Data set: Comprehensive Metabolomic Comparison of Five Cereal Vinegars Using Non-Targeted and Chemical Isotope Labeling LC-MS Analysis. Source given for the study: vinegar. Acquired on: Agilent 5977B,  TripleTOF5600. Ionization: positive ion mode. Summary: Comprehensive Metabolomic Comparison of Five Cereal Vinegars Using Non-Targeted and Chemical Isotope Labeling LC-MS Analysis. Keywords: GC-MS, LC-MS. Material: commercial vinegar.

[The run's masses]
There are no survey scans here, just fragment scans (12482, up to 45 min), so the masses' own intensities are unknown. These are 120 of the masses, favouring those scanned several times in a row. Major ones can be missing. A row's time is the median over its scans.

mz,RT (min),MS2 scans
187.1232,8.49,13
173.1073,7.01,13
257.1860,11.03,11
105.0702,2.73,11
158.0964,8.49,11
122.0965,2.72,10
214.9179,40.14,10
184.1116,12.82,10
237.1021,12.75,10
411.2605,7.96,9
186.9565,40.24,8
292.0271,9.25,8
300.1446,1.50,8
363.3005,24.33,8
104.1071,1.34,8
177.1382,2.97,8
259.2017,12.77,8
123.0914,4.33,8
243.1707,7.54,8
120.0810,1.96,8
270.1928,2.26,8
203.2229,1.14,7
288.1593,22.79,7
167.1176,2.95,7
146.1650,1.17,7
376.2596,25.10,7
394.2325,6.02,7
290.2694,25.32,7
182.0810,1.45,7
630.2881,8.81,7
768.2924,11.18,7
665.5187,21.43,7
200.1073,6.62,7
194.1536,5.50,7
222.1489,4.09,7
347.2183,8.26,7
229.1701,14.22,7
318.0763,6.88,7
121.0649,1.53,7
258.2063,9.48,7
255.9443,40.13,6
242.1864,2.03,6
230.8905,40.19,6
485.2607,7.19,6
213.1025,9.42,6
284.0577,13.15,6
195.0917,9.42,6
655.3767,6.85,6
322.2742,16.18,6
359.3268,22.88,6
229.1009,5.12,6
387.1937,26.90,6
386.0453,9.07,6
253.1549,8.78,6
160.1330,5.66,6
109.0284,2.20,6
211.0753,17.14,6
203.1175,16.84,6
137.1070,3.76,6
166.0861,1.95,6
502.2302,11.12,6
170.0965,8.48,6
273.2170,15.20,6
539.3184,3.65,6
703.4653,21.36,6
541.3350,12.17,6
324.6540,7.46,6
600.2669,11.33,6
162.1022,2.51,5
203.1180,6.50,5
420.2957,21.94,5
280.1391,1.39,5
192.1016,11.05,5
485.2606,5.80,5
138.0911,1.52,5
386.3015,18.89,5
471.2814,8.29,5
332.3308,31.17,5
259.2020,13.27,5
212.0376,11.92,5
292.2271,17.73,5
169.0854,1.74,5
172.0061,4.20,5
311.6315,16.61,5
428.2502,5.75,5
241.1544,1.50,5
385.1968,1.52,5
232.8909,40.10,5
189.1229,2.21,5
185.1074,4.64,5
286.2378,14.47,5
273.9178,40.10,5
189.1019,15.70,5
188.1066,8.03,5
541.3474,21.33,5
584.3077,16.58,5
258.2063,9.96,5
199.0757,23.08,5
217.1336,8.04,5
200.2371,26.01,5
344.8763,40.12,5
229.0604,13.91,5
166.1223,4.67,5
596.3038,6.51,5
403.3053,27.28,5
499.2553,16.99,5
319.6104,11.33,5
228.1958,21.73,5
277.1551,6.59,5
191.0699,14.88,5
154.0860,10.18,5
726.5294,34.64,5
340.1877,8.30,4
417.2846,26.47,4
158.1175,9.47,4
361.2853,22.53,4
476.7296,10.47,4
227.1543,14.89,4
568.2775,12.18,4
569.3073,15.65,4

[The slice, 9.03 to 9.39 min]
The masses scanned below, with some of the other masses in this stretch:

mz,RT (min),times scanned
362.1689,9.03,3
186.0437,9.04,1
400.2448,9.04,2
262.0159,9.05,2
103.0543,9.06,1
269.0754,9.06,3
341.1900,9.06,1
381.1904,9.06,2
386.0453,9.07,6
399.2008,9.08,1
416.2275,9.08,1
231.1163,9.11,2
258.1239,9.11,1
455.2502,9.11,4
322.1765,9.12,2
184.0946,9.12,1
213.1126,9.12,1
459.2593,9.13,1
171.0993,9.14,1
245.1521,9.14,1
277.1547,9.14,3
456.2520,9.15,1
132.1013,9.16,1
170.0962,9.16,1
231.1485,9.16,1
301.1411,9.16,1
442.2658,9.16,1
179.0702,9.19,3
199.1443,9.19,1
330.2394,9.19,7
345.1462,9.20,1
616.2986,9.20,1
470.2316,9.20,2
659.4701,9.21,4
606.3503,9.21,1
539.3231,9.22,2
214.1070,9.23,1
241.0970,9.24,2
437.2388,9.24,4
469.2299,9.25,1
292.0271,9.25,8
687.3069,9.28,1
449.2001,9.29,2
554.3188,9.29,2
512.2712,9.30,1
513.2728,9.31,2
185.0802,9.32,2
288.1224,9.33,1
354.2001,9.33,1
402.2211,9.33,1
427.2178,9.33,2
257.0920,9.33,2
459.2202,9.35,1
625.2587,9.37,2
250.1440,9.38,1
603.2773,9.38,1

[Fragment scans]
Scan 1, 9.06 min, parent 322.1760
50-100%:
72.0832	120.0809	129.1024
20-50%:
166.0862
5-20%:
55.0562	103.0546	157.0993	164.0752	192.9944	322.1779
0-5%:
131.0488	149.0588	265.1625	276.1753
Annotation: C16H24N3O4+; most likely C16H23N3O4 as [M+H]+. No structure assigned. A better scan would help confirm this.
Annotated peaks: m/z 322.1779 C16H24N3O4+ (precursor); m/z 166.0862 C9H12NO2+; m/z 131.0488 C9H7O+; m/z 129.1024 C6H13N2O+; m/z 120.0809 C8H10N+; m/z 103.0546 C8H7+
Structure candidates for C16H23N3O4 [M+H]+, most likely first: 0.45 Phe-Gly-Val, CC(C)C(NC(=O)CNC(=O)C(N)Cc1ccccc1)C(=O)O; 0.55 none of these

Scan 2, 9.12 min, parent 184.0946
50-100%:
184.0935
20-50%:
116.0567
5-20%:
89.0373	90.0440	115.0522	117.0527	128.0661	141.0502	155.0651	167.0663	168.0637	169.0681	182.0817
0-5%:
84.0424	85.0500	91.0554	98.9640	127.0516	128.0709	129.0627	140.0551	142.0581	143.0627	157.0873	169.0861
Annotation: Best ion formula, uncertain: C12H11N2+. What was isolated is the M+1 isotope of that ion.

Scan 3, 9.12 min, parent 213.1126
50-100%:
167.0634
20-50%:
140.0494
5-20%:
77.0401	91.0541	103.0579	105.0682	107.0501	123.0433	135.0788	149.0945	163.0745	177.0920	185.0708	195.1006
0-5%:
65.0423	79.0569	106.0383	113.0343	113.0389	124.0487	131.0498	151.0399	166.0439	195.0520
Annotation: Ion formula C11H17O4+; adduct and structure open. A better scan would help confirm this. Much of the strong signal is not assigned to this ion.

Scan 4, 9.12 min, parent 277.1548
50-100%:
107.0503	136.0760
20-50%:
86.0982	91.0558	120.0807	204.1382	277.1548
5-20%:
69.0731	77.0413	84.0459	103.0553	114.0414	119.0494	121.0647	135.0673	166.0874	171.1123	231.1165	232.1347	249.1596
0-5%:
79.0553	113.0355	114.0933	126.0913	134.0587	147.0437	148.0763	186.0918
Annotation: [M+H]+ of C15H20N2O3. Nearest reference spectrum Cyclo(Tyr-Leu), c1cc(CC2NC(=O)C(CC(C)C)NC2=O)ccc1O; the fit is partial, so an isomer is as likely.
Annotated peaks: m/z 277.1548 C15H21N2O3+ (precursor); m/z 249.1596 C14H21N2O2+ (CO lost); m/z 232.1347 C14H18NO2+ (CH3NO lost); m/z 204.1382 C13H18NO+ (C2H3NO2 lost); m/z 171.1123 C8H15N2O2+; m/z 148.0763 C9H10NO+; m/z 147.0437 C9H7O2+; m/z 136.0760 C8H10NO+; m/z 126.0913 C7H12NO+; m/z 121.0647 C8H9O+; m/z 119.0494 C8H7O+; m/z 113.0355 C4H5N2O2+; m/z 107.0503 C7H7O+; m/z 79.0553 C6H7+

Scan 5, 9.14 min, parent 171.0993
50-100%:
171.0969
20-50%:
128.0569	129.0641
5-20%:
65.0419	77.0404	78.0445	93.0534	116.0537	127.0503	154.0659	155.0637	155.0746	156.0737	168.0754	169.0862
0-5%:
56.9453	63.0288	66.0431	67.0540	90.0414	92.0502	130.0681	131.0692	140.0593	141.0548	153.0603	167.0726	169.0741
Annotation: Ion formula C12H12N+; adduct and structure open. What was isolated is the M+1 isotope of that ion.

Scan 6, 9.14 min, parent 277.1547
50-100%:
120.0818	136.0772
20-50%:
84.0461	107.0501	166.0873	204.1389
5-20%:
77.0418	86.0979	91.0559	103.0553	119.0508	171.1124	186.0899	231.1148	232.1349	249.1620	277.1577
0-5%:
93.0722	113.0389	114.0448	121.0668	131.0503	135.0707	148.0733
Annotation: Ion formula C15H21N2O3+; adduct and structure open.
Annotated peaks: m/z 277.1577 C15H21N2O3+ (precursor); m/z 249.1620 C14H21N2O2+ (CO lost); m/z 232.1349 C14H18NO2+ (CH3NO lost); m/z 231.1148 C13H15N2O2+ (C2H6O lost); m/z 204.1389 C13H18NO+ (C2H3NO2 lost); m/z 171.1124 C8H15N2O2+; m/z 166.0873 C9H12NO2+; m/z 136.0772 C8H10NO+; m/z 120.0818 C8H10N+; m/z 107.0501 C7H7O+; m/z 103.0553 C8H7+
Structure candidates, most likely first: 0.21 Cyclo(Tyr-Leu), CC(C)CC1NC(=O)C(Cc2ccc(O)cc2)NC1=O as [M+H]+; 0.21 CCC(C)C1NC(=O)C(Cc2ccc(O)cc2)NC1=O as [M+H]+; 0.03 H-Leu-Tyr-OH, CC(C)CC(N)C(=O)NC(Cc1ccc(O)cc1)C(=O)O as [M+H-H2O]+; 0.55 none of these

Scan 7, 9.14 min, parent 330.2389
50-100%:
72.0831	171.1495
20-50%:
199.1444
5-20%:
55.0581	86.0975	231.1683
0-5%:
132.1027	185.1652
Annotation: Best ion formula, uncertain: C16H32N3O4+. Another ion of the same compound would help confirm this. Much of the strong signal is not assigned to this ion.

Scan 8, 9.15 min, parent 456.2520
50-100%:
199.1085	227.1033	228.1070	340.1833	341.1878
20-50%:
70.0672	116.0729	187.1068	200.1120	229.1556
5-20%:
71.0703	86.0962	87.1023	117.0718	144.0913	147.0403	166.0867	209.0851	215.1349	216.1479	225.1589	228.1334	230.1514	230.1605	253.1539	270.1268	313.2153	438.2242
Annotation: C21H35N4O7+; most likely C21H34N4O7 as [M+H]+. No structure assigned. What was isolated is the M+1 isotope of that ion.

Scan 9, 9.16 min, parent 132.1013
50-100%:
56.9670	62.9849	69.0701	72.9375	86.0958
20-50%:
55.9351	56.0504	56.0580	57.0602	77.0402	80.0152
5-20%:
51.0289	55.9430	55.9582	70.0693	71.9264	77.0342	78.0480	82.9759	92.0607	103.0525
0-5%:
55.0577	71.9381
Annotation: C6H14NO2+; most likely C6H13NO2 as [M+H]+. No structure assigned. Much of the strong signal is not assigned to this ion.

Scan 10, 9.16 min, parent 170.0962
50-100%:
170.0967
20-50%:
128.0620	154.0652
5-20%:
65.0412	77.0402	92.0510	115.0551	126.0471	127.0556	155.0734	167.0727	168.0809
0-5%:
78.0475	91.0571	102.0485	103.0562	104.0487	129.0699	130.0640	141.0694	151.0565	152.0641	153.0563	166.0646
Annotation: Ion formula C12H12N+; adduct and structure open.
Annotated peaks: m/z 170.0967 C12H12N+ (precursor); m/z 155.0734 C11H9N+•; m/z 154.0652 C11H8N+ (CH4 lost); m/z 141.0694 C11H9+ (CH3N lost); m/z 129.0699 C10H9+ (C2H3N lost); m/z 128.0620 C10H8+•; m/z 127.0556 C10H7+ (C2H5N lost); m/z 126.0471 C10H6+•; m/z 115.0551 C9H7+ (C3H5N lost)

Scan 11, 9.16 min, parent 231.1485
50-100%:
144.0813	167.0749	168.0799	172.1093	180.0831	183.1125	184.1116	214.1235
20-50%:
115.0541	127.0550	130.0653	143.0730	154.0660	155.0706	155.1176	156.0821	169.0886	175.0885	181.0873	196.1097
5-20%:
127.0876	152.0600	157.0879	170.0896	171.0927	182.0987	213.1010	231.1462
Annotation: C14H19N2O+; most likely C14H18N2O as [M+H]+. No structure assigned.
Annotated peaks: m/z 214.1235 C14H16NO+ (NH3 lost); m/z 184.1116 C13H14N+ (CH5NO lost); m/z 171.0927 C11H11N2+ (C3H8O lost); m/z 169.0886 C12H11N+•; m/z 156.0821 C11H10N+ (C3H9NO lost); m/z 155.1176 C8H15N2O+ (C6H4 lost); m/z 154.0660 C11H8N+; m/z 144.0813 C10H10N+ (C4H9NO lost); m/z 143.0730 C10H9N+•; m/z 130.0653 C9H8N+; m/z 127.0876 C6H11N2O+; m/z 127.0550 C10H7+; m/z 115.0541 C9H7+

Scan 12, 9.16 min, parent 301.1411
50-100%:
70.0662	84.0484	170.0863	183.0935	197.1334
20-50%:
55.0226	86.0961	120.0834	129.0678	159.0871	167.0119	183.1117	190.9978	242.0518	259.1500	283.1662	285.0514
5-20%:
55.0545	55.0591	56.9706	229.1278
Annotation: By mass alone: 86.0961 C5H12N+, 70.0662 C4H8N+, 55.0545 C4H7+.

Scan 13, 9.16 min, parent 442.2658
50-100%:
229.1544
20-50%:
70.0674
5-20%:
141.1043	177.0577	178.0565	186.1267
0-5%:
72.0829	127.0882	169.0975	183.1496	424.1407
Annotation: C20H36N5O6+; most likely C20H35N5O6 as [M+H]+. No structure assigned.
Annotated peaks: m/z 229.1544 C11H21N2O3+; m/z 169.0975 C8H13N2O2+
Structure candidates for C20H35N5O6 [M+H]+, most likely first: 0.12 CCC(C)C(NC(=O)C1CCCN1C(=O)C(NC(=O)C(N)CC(N)=O)C(C)C)C(=O)O (in silico); 0.06 CC(C)CC(NC(=O)C1CCCN1C(=O)C(NC(=O)C(N)CC(N)=O)C(C)C)C(=O)O (in silico); 0.82 none of these

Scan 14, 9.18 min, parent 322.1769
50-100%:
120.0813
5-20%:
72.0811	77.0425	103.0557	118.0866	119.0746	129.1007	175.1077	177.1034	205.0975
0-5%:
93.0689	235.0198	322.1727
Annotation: Tentatively Phe-Gly-Val, CC(C)C(NC(=O)CNC(=O)C(N)Cc1ccccc1)C(=O)O or a related isomer (C16H23N3O4, [M+H]+).
Annotated peaks: m/z 205.0975 C11H13N2O2+; m/z 177.1034 C10H13N2O+; m/z 175.1077 C7H15N2O3+; m/z 120.0813 C8H10N+; m/z 118.0866 C5H12NO2+; m/z 72.0811 C4H10N+

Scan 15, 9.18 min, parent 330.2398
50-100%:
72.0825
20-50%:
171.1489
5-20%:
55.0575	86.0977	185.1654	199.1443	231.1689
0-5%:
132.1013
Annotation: Best ion formula, uncertain: C16H32N3O4+. Another ion of the same compound would help confirm this. Much of the strong signal is not assigned to this ion.

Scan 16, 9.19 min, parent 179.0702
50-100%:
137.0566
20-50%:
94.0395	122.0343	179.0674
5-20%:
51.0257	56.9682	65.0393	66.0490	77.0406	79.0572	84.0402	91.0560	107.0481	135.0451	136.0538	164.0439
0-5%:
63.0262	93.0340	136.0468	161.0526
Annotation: Ion formula C10H11O3+; adduct and structure open. Another ion of the same compound would help confirm this. Much of the strong signal is not assigned to this ion.

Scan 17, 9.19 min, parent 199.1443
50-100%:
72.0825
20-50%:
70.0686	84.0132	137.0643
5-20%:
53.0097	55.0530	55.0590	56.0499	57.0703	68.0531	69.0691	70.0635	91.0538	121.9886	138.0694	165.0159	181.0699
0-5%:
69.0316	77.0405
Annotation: Best ion formula, uncertain: C10H19N2O2+. This spectrum alone may not be enough to confirm it. Much of the strong signal is not assigned to this ion.

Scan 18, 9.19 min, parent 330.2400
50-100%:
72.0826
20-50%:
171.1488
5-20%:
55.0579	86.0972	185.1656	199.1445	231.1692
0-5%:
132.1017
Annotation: Ion formula C16H32N3O4+; adduct and structure open. Much of the strong signal is not assigned to this ion.

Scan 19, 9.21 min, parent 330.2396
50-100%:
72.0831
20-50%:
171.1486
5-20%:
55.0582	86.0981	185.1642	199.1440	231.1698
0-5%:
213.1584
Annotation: Best ion formula, uncertain: C16H32N3O4+. Another ion of the same compound would help confirm this. Much of the strong signal is not assigned to this ion.

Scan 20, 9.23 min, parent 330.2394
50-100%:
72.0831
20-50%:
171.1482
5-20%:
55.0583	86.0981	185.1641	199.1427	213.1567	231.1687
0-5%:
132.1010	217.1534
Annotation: Best ion formula, uncertain: C16H32N3O4+. Another ion of the same compound would help confirm this. Much of the strong signal is not assigned to this ion.

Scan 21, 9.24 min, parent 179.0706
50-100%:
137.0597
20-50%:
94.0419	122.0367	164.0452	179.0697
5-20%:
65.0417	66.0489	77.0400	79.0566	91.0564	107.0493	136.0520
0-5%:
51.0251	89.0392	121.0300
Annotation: Ion formula C10H11O3+; adduct and structure open. Another ion of the same compound would help confirm this.
Annotated peaks: m/z 179.0697 C10H11O3+ (precursor); m/z 137.0597 C8H9O2+ (C2H2O lost); m/z 122.0367 C7H6O2+•; m/z 107.0493 C7H7O+ (C3H4O2 lost); m/z 94.0419 C6H6O+•

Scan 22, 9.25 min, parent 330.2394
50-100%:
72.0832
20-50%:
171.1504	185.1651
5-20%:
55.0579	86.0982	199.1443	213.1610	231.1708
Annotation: Ion formula C16H32N3O4+; adduct and structure open. Much of the strong signal is not assigned to this ion.

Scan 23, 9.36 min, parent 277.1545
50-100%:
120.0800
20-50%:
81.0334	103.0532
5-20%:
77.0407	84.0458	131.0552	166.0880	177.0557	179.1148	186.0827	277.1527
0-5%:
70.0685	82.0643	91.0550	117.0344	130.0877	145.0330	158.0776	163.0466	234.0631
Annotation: Best ion formula, uncertain: C15H21N2O3+. This spectrum alone may not be enough to confirm it.
Annotated peaks: m/z 277.1527 C15H21N2O3+ (precursor); m/z 177.0557 C10H9O3+; m/z 120.0800 C8H10N+; m/z 81.0334 C5H5O+

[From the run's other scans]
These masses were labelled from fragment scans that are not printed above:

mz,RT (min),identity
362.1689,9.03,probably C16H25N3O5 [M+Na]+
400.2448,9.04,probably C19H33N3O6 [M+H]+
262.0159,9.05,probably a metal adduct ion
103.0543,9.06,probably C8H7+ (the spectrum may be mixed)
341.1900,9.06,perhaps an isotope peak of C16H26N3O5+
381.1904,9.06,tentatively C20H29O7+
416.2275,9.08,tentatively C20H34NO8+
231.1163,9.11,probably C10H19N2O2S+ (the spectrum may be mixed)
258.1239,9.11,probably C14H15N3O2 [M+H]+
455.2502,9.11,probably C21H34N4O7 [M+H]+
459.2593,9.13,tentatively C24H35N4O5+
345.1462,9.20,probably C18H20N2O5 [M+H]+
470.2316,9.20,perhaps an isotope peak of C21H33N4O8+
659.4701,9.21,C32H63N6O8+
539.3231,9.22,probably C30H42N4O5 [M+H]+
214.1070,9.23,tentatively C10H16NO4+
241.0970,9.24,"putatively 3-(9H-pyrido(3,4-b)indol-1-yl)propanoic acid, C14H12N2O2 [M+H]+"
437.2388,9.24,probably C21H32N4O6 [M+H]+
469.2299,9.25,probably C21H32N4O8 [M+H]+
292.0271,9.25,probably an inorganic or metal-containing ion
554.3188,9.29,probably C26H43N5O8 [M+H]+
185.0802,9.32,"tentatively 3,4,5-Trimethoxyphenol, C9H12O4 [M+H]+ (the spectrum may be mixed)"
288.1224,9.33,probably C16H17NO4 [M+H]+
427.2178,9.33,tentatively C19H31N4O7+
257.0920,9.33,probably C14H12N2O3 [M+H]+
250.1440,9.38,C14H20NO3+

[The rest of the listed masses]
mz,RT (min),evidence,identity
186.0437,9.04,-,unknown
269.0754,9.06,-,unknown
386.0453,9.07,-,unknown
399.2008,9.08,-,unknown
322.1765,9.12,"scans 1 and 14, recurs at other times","tentatively Phe-Gly-Val or an isomer, C16H23N3O4 [M+H]+ (perhaps background, or a peak's tail)"
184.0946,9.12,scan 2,perhaps an isotope peak of C12H11N2+
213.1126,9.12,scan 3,probably C11H17O4+ (the spectrum may be mixed)
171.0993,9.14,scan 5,perhaps an isotope peak of C12H12N+
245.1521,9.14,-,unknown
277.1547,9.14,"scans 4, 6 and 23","tentatively Cyclo(Tyr-Leu) or an isomer, C15H20N2O3 [M+H]+"
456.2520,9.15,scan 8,perhaps an isotope peak of C21H35N4O7+
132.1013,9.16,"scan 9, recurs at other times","probably C6H13NO2 [M+H]+ (the spectrum may be mixed) (perhaps background, or a peak's tail)"
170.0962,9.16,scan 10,C12H12N+
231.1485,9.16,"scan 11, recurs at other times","probably C14H18N2O [M+H]+ (perhaps background, or a peak's tail)"
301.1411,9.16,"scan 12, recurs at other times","unknown (perhaps background, or a peak's tail)"
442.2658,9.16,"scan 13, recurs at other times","probably C20H35N5O6 [M+H]+ (perhaps background, or a peak's tail)"
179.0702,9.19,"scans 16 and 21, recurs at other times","probably C10H11O3+ (the spectrum may be mixed) (perhaps background, or a peak's tail)"
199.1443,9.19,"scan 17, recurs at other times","tentatively C10H19N2O2+ (the spectrum may be mixed) (perhaps background, or a peak's tail)"
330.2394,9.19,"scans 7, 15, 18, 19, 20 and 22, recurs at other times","tentatively C16H32N3O4+ (the spectrum may be mixed) (perhaps background, or a peak's tail)"
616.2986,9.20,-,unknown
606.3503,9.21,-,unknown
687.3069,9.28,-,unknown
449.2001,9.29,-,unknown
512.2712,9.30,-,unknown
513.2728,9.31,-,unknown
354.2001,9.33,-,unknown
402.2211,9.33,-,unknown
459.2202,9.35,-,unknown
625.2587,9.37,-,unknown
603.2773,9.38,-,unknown